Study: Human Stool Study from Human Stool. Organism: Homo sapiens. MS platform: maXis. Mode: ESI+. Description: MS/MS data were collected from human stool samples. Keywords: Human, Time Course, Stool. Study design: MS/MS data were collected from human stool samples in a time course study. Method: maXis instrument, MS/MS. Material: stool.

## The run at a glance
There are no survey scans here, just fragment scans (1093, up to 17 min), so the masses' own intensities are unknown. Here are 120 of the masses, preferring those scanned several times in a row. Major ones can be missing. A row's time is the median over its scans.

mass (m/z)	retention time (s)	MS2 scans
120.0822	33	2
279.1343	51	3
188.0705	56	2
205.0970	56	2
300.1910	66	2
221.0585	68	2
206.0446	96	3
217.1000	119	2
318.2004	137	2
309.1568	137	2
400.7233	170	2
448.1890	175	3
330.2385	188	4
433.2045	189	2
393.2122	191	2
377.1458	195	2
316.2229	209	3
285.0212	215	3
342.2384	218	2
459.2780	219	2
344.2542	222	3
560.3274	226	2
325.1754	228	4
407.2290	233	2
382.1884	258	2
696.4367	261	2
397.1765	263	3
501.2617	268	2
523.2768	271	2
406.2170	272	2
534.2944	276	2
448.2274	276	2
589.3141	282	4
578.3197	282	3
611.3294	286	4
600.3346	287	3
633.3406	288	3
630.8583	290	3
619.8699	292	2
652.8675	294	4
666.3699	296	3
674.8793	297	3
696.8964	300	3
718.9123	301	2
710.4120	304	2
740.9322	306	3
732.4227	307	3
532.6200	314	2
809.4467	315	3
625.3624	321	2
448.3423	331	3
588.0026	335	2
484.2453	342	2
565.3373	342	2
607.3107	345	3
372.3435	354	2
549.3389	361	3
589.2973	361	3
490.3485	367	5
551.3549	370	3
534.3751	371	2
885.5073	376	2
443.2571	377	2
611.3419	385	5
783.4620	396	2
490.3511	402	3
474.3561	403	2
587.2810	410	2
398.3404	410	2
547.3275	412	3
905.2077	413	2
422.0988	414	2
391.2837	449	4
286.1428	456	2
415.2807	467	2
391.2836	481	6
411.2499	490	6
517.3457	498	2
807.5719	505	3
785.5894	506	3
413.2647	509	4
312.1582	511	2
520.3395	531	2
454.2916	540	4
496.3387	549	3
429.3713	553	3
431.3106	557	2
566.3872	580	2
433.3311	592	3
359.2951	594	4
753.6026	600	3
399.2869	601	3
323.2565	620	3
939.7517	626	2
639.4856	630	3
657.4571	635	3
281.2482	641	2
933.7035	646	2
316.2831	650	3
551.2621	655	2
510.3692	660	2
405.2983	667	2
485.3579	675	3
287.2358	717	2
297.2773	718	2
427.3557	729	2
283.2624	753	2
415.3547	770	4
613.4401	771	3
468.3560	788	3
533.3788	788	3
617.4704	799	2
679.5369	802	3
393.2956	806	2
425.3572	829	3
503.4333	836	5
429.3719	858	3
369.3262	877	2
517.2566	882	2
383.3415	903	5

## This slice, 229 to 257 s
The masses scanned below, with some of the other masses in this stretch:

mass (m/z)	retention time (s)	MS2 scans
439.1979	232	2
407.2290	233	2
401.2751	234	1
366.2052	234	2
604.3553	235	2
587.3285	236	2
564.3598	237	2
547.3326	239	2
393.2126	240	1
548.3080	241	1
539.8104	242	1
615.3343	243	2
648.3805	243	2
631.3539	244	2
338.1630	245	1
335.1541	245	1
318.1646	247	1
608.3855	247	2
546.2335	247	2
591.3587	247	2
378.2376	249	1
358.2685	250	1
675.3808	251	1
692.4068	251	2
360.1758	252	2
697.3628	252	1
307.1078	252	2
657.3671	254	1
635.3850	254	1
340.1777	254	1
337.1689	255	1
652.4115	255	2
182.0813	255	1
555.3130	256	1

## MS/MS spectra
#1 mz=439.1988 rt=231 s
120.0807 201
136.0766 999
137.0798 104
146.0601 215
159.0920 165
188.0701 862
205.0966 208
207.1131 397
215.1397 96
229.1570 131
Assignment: C23H27N4O5+; most likely C23H26N4O5 as [M+H]+. No structure assigned.
Assigned peaks:
  229.1570 C14H19N3+•
  215.1397 C10H19N2O3+
  207.1131 C11H15N2O2+
  205.0966 C11H13N2O2+
  188.0701 C11H10NO2+
  159.0920 C10H11N2+
  146.0601 C9H8NO+
  136.0766 C8H10NO+
  120.0807 C8H10N+
Structure candidates for C23H26N4O5 [M+H]+, most likely first:
  CC(N)C(=O)NC(Cc1ccc(O)cc1)C(=O)NC(Cc1c[nH]c2ccccc12)C(=O)O, p=44%
  not listed, p=56%

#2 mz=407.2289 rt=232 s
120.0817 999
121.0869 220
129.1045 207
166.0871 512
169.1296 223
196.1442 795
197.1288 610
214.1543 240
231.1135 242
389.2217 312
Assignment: C20H31N4O5+; most likely C20H30N4O5 as [M+H]+. No structure assigned.
Assigned peaks:
  389.2217 C20H29N4O4+
  231.1135 C13H15N2O2+
  214.1543 C10H20N3O2+
  197.1288 C10H17N2O2+
  196.1442 C10H18N3O+
  166.0871 C9H12NO2+
  120.0817 C8H10N+

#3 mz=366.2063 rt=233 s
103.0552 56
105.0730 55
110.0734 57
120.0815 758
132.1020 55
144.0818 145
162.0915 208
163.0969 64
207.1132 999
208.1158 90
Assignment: Small ions: 144.0818 C10H10N+, 120.0815 C8H10N+, 103.0552 C8H7+. Often a marker: 120.0815 (phenylalanine immonium); isomers are possible.

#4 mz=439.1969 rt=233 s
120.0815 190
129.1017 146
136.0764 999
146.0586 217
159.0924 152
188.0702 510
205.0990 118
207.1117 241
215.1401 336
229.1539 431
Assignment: Ion formula probably C23H27N4O5+.
Assigned peaks:
  229.1539 C11H21N2O3+
  215.1401 C10H19N2O3+
  207.1117 C11H15N2O2+
  205.0990 C11H13N2O2+
  188.0702 C11H10NO2+
  159.0924 C10H11N2+
  136.0764 C8H10NO+
  129.1017 C6H13N2O+
  120.0815 C8H10N+
Structure candidates for C23H26N4O5 [M+H]+, most likely first:
  CC(NC(=O)C(N)Cc1ccc(O)cc1)C(=O)NC(Cc1c[nH]c2ccccc12)C(=O)O, p=9%
  CC(N)C(=O)NC(Cc1ccc(O)cc1)C(=O)NC(Cc1c[nH]c2ccccc12)C(=O)O, p=6%
  CC(N)C(=O)Oc1ccc(CC(N)C(=O)OC(=O)C(N)Cc2c[nH]c3ccccc23)cc1, p=3%
  not listed, p=82%

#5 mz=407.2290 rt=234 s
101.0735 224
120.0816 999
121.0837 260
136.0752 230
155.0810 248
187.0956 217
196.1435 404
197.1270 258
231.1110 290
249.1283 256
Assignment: Ion formula probably C20H31N4O5+. A better scan would help confirm this.
Assigned peaks:
  249.1283 C18H17O+
  196.1435 C10H18N3O+
  155.0810 C7H11N2O2+
  136.0752 C8H10NO+
  120.0816 C8H10N+

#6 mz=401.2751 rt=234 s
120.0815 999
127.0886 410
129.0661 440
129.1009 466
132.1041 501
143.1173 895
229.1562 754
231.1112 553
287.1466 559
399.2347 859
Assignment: Small ions: 120.0815 C8H10N+. Often a marker: 120.0815 (phenylalanine immonium); isomers are possible.

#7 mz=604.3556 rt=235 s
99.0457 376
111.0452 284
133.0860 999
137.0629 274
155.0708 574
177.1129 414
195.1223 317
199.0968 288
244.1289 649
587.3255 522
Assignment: C26H54NO14+; most likely C26H50O14 as [M+NH4]+. No structure assigned. A better scan would help confirm this.
Assigned peaks:
  587.3255 C26H51O14+
  199.0968 C10H15O4+
  195.1223 C8H19O5+
  177.1129 C8H17O4+
  155.0708 C8H11O3+
  133.0860 C6H13O3+
  111.0452 C6H7O2+

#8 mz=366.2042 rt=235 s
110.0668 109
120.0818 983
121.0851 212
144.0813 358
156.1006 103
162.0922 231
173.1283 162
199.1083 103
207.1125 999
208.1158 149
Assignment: Ion formula probably C18H28N3O5+. A better scan would help confirm this.
Assigned peaks:
  207.1125 C11H15N2O2+
  199.1083 C9H15N2O3+
  173.1283 C8H17N2O2+
  162.0922 C10H12NO+
  144.0813 C10H10N+
  120.0818 C8H10N+
Structure candidates for C18H27N3O5 [M+H]+, most likely first:
  Ser-Leu-Phe, CC(C)CC(NC(=O)C(N)CO)C(=O)NC(Cc1ccccc1)C(=O)O, p=12%
  Leu-Ser-Phe, CC(C)CC(N)C(=O)NC(CO)C(=O)NC(Cc1ccccc1)C(=O)O, p=7%
  Thr-Val-Phe, CC(C)C(NC(=O)C(N)C(C)O)C(=O)NC(Cc1ccccc1)C(=O)O, p=3%
  Ser-Ile-Phe, CCC(C)C(NC(=O)C(N)CO)C(=O)NC(Cc1ccccc1)C(=O)O, p=3%
  not listed, p=75%

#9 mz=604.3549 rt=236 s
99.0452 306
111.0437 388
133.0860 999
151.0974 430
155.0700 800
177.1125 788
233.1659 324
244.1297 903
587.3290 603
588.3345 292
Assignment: The ion is C26H54NO14+. A better scan would help confirm this.
Assigned peaks:
  587.3290 C26H51O14+
  177.1125 C8H17O4+
  155.0700 C8H11O3+
  151.0974 C6H15O4+
  133.0860 C6H13O3+
  111.0437 C6H7O2+
  99.0452 C5H7O2+

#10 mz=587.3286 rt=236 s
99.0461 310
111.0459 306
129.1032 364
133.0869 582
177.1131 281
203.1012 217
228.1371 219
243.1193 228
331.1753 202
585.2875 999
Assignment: Elutes with scan 7, and the two masses fit one molecule, C26H50O14, as [M+NH4]+ there and [M+H]+ here. Going by this scan only: Small ions: 133.0869 C6H13O3+, 129.1032 C6H13N2O+. Often a marker: 133.0869 (polyethylene glycol unit); isomers are possible.

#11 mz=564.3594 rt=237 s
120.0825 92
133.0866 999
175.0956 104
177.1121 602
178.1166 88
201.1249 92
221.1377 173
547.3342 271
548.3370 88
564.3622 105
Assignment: [M+NH4]+ of C24H50O13, probably dodecaethylene glycol, OCCOCCOCCOCCOCCOCCOCCOCCOCCOCCOCCOCCO. Likely class: Organooxygen compounds.
Assigned peaks:
  564.3622 precursor
  547.3342 C24H51O13+
  221.1377 C10H21O5+
  177.1121 C8H17O4+
  175.0956 C8H15O4+
  133.0866 C6H13O3+
Structure candidates for C24H50O13 [M+NH4]+, most likely first:
  dodecaethylene glycol, OCCOCCOCCOCCOCCOCCOCCOCCOCCOCCOCCOCCO, p=77%
  not listed, p=23%

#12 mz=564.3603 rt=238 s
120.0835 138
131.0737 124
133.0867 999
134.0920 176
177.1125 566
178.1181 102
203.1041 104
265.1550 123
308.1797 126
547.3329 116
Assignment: [M+NH4]+ of C24H50O13, probably dodecaethylene glycol, OCCOCCOCCOCCOCCOCCOCCOCCOCCOCCOCCOCCO. Likely class: Organooxygen compounds.
Assigned peaks:
  547.3329 C24H51O13+
  308.1797 C21H24O2+•
  177.1125 C8H17O4+
  133.0867 C6H13O3+
Structure candidates for C24H50O13 [M+NH4]+, most likely first:
  dodecaethylene glycol, OCCOCCOCCOCCOCCOCCOCCOCCOCCOCCOCCOCCO, p=82%
  not listed, p=18%

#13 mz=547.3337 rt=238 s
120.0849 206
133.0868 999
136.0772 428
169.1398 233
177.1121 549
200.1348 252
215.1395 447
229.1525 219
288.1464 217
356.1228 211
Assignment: Elutes with scan 11, and the two masses fit one molecule, C24H50O13, as [M+NH4]+ there and [M+H]+ here. So this ion is probably C24H51O13+.

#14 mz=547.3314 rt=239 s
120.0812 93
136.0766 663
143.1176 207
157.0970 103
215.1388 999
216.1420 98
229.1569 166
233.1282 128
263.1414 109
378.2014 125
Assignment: Comes out with scan 11, and the two masses fit one molecule, C24H50O13, as [M+NH4]+ there and [M+H]+ here. That would make the ion C24H51O13+.

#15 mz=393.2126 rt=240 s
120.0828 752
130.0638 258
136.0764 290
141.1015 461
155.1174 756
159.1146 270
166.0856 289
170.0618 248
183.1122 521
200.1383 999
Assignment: C19H29N4O5+; most likely C19H28N4O5 as [M+H]+. No structure assigned.
Assigned peaks:
  200.1383 C9H18N3O2+
  183.1122 C9H15N2O2+
  166.0856 C9H12NO2+
  155.1174 C8H15N2O+
  141.1015 C7H13N2O+
  136.0764 C8H10NO+
Structure candidates for C19H28N4O5 [M+H]+, most likely first:
  Gln-Val-Phe, CC(C)C(NC(=O)C(N)CCC(N)=O)C(=O)NC(Cc1ccccc1)C(=O)O, p=14%
  Asn-Ile-Phe, CCC(C)C(NC(=O)C(N)CC(N)=O)C(=O)NC(Cc1ccccc1)C(=O)O, p=7%
  Leu-Asn-Phe, CC(C)CC(N)C(=O)NC(CC(N)=O)C(=O)NC(Cc1ccccc1)C(=O)O, p=6%
  Asn-Leu-Phe, CC(C)CC(NC(=O)C(N)CC(N)=O)C(=O)NC(Cc1ccccc1)C(=O)O, p=5%
  not listed, p=68%

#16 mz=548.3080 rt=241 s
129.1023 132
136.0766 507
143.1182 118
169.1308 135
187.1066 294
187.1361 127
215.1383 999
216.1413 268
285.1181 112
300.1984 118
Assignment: Small ions: 136.0766 C8H10NO+. Often a marker: 136.0766 (tyrosine immonium); isomers are possible.

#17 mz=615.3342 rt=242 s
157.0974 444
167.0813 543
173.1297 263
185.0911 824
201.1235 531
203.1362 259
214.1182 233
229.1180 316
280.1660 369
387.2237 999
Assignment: C27H47N6O10+; most likely C27H46N6O10 as [M+H]+. No structure assigned. Likely class: Polypeptides.
Assigned peaks:
  280.1660 C14H22N3O3+
  229.1180 C10H17N2O4+
  214.1182 C9H16N3O3+
  201.1235 C9H17N2O3+
  173.1297 C8H17N2O2+
  167.0813 C8H11N2O2+
  157.0974 C7H13N2O2+

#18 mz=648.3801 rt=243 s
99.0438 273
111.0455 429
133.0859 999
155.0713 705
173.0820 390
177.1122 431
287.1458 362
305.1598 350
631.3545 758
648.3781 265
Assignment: C28H58NO15+; most likely C28H54O15 as [M+NH4]+. No structure assigned. A better scan would help confirm this.
Assigned peaks:
  648.3781 precursor
  631.3545 C28H55O15+
  305.1598 C14H25O7+
  177.1122 C8H17O4+
  173.0820 C8H13O4+
  155.0713 C8H11O3+
  133.0859 C6H13O3+
  99.0438 C5H7O2+

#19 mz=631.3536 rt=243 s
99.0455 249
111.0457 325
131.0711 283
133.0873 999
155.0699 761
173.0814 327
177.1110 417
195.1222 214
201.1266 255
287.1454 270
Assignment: Appears at about the same time as scan 18, and together they fit one molecule, C28H54O15, as [M+NH4]+ there and [M+H]+ here. The ion is then C28H55O15+.
Assigned peaks:
  287.1454 C21H19O+
  201.1266 C14H17O+
  195.1222 C8H19O5+
  173.0814 C8H13O4+
  155.0699 C8H11O3+
  133.0873 C6H13O3+
  131.0711 C6H11O3+
Structure candidates for C28H54O15 [M+H]+, most likely first:
  O=C(O)CCCCC(=O)OCCOCCOCCOCCOCCOCCOCCOCCOCCOCCOCCO, p=14%
  COCC(OC)C(OC1OC(COC2OC(COC)C(OC)C(OC)C2OC)C(OC)C(OC)C1OC)C(COC)OC, p=3%
  not listed, p=83%

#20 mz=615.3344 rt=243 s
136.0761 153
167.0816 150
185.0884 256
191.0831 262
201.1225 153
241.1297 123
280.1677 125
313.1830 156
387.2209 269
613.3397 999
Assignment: C27H47N6O10+; most likely C27H46N6O10 as [M+H]+. No structure assigned. Likely class: Polypeptides. A better scan would help confirm this.
Assigned peaks:
  313.1830 C9H25N6O6+
  191.0831 C10H11N2O2+
  167.0816 C8H11N2O2+
  136.0761 C8H10NO+

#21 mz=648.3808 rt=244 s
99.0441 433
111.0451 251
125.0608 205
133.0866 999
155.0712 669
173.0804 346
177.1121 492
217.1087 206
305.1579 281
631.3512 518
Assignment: C28H58NO15+; most likely C28H54O15 as [M+NH4]+. No structure assigned.
Assigned peaks:
  631.3512 C28H55O15+
  305.1579 C14H25O7+
  217.1087 C10H17O5+
  177.1121 C8H17O4+
  173.0804 C8H13O4+
  155.0712 C8H11O3+
  133.0866 C6H13O3+
  125.0608 C7H9O2+
  111.0451 C6H7O2+
  99.0441 C5H7O2+

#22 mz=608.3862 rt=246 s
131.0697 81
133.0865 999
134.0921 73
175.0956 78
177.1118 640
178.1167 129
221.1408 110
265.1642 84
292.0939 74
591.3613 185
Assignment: [M+NH4]+ of C26H54O14; best candidate, uncertain: HO-PEG13-OH, OCCOCCOCCOCCOCCOCCOCCOCCOCCOCCOCCOCCOCCO. Likely class: Organooxygen compounds.
Assigned peaks:
  591.3613 C26H55O14+
  265.1642 C12H25O6+
  221.1408 C13H19NO2+•
  177.1118 C8H17O4+
  175.0956 C8H15O4+
  133.0865 C6H13O3+
  131.0697 C6H11O3+
Structure candidates for C26H54O14 [M+NH4]+, most likely first:
  HO-PEG13-OH, OCCOCCOCCOCCOCCOCCOCCOCCOCCOCCOCCOCCOCCO, p=69%
  not listed, p=31%

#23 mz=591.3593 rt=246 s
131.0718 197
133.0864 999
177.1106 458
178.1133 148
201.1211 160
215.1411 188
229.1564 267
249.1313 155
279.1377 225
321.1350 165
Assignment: Comes out with scan 22, and together they fit one molecule, C26H54O14, as [M+NH4]+ there and [M+H]+ here. That would make the ion C26H55O14+.

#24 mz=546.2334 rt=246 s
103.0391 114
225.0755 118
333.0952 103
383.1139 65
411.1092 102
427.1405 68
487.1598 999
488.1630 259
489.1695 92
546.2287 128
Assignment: Precursor loses C3H9N to 487.1598. Small ions: 103.0391 C4H7O3+.

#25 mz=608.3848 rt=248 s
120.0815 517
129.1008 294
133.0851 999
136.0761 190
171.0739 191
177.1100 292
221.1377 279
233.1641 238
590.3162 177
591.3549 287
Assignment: The ion is C26H58NO14+. A better scan would help confirm this.

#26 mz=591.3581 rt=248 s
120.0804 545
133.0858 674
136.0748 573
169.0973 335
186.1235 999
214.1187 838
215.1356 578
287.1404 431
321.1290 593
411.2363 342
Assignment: Appears at about the same time as scan 22, and the two masses fit one molecule, C26H54O14, as [M+NH4]+ there and [M+H]+ here. Going by this scan only: Small ions: 120.0804 C8H10N+. Often a marker: 120.0804 (phenylalanine immonium); isomers are possible.

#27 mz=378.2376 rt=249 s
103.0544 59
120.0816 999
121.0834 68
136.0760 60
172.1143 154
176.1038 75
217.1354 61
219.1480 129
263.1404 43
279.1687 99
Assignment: C20H32N3O4+; most likely C20H31N3O4 as [M+H]+. No structure assigned.
Assigned peaks:
  263.1404 C14H19N2O3+
  219.1480 C13H19N2O+
  217.1354 C13H17N2O+
  176.1038 C6H14N3O3+
  136.0760 C8H10NO+
  120.0816 C8H10N+
  103.0544 C8H7+
Structure candidates for C20H31N3O4 [M+H]+, most likely first:
  Phe-Val-Ile, CCC(C)C(NC(=O)C(NC(=O)C(N)Cc1ccccc1)C(C)C)C(=O)O, p=5%
  Phe-Leu-Val, CC(C)CC(NC(=O)C(N)Cc1ccccc1)C(=O)NC(C(=O)O)C(C)C, p=5%
  Phe-Ile-Val, CCC(C)C(NC(=O)C(N)Cc1ccccc1)C(=O)NC(C(=O)O)C(C)C, p=4%
  not listed, p=86%

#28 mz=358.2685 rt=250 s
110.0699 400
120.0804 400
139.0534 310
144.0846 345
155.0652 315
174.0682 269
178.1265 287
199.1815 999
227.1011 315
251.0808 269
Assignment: Ion formula probably C18H36N3O4+. A better scan would help confirm this. Much of the strong signal is not assigned to this ion.

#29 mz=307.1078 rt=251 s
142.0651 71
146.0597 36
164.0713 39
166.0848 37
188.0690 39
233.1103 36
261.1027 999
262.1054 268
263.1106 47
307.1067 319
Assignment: C18H15N2O3+; most likely C18H14N2O3 as [M+H]+. No structure assigned.
Assigned peaks:
  307.1067 precursor
  261.1027 C17H13N2O+
  142.0651 C10H8N+

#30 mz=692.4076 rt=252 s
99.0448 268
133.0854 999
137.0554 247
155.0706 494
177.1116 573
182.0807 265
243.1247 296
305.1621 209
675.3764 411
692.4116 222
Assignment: Ion formula probably C30H62NO16+.
Assigned peaks:
  692.4116 precursor
  675.3764 C30H59O16+
  243.1247 C12H19O5+
  182.0807 C9H12NO3+
  177.1116 C8H17O4+
  155.0706 C8H11O3+
  133.0854 C6H13O3+
  99.0448 C5H7O2+

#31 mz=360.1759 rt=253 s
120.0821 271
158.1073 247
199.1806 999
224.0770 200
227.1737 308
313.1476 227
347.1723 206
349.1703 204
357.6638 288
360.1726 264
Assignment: Small ions: 120.0821 C8H10N+. Often a marker: 120.0821 (phenylalanine immonium); isomers are possible.

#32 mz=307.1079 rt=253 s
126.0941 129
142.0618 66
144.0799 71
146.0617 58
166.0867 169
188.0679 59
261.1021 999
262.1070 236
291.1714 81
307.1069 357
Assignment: C18H15N2O3+; most likely C18H14N2O3 as [M+H]+. No structure assigned. A better scan would help confirm this.
Assigned peaks:
  307.1069 precursor
  261.1021 C17H13N2O+
  144.0799 C10H10N+

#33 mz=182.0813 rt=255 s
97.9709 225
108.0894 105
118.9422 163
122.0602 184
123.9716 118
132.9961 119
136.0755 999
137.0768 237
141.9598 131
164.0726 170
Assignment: C9H12NO3+; most likely C9H11NO3 as [M+H]+. No structure assigned.

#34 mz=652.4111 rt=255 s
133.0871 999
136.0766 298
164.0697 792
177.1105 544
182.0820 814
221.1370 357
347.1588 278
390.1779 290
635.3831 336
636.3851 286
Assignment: Ion formula probably C28H62NO15+.
Assigned peaks:
  636.3851 C27H58NO15+
  635.3831 C28H59O15+
  347.1588 C15H25NO8+•
  182.0820 C9H12NO3+
  164.0697 C9H10NO2+
  133.0871 C6H13O3+

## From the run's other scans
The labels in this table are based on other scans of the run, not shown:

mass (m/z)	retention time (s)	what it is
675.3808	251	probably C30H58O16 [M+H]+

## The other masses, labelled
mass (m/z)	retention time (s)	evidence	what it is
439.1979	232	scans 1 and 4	probably C23H26N4O5 [M+H]+
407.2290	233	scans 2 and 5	probably C20H30N4O5 [M+H]+
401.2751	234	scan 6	not assigned
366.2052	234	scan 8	tentatively C18H28N3O5+
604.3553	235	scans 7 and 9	probably C26H50O14 [M+NH4]+, in a PEG-type series, so probably a contaminant
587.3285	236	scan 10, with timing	probably [M+H]+ of the molecule that gives 604.3553 (C26H50O14), in a PEG-type series, so probably a contaminant
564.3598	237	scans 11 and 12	likely dodecaethylene glycol, C24H50O13 [M+NH4]+, usually a lab contaminant
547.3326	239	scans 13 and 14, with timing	probably [M+H]+ of the molecule that gives 564.3598 (likely dodecaethylene glycol), usually a lab contaminant
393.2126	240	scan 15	probably C19H28N4O5 [M+H]+
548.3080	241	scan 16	not assigned
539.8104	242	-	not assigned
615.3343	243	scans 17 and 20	probably C27H46N6O10 [M+H]+
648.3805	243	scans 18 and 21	probably C28H54O15 [M+NH4]+, in a PEG-type series, so probably a contaminant
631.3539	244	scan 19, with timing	probably [M+H]+ of the molecule that gives 648.3805 (C28H54O15), in a PEG-type series, so probably a contaminant
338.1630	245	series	probably a PEG-type polymer or detergent, one of a series 44.026 Da apart in neutral mass
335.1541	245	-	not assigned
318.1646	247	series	probably a PEG-type polymer or detergent, one of a series 44.026 Da apart in neutral mass
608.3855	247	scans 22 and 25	tentatively HO-PEG13-OH, C26H54O14 [M+NH4]+, usually a lab contaminant
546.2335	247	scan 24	not assigned
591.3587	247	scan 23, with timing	probably [M+H]+ of the molecule that gives 608.3855 (tentatively HO-PEG13-OH), usually a lab contaminant
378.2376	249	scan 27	probably C20H31N3O4 [M+H]+
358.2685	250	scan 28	tentatively C18H36N3O4+ (the spectrum may be mixed)
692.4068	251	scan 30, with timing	probably [M+NH4]+ of the molecule that gives 675.3808 (C30H58O16)
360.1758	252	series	probably a PEG-type polymer or detergent, one of a series 44.026 Da apart in neutral mass
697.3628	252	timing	probably [M+Na]+ of the molecule that gives 675.3808 (C30H58O16)
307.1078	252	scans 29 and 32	probably C18H14N2O3 [M+H]+
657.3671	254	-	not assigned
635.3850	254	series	probably a PEG-type polymer or detergent, one of a series 44.026 Da apart in neutral mass
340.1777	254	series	probably a PEG-type polymer or detergent, one of a series 44.026 Da apart in neutral mass
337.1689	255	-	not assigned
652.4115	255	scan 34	tentatively C28H62NO15+, in a PEG-type series, so probably a contaminant
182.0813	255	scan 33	probably C9H11NO3 [M+H]+
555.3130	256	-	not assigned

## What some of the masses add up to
- At 235 s, 2 masses probably come from one molecule, C26H50O14, in a PEG-type series, so probably a contaminant: 604.3553 [M+NH4]+ and 587.3285 [M+H]+.
- At 237 s, 2 masses probably come from one molecule, likely dodecaethylene glycol (C24H50O13), usually a lab contaminant: 564.3598 [M+NH4]+ and 547.3326 [M+H]+.
- At 243 s, 2 masses probably come from one molecule, C28H54O15, in a PEG-type series, so probably a contaminant: 648.3805 [M+NH4]+ and 631.3539 [M+H]+.
- At 247 s, 2 masses probably come from one molecule, tentatively HO-PEG13-OH (C26H54O14), usually a lab contaminant: 608.3855 [M+NH4]+ and 591.3587 [M+H]+.
- At 251 s, 3 masses probably come from one molecule, C30H58O16: 675.3808 [M+H]+, 697.3628 [M+Na]+ and 692.4068 [M+NH4]+.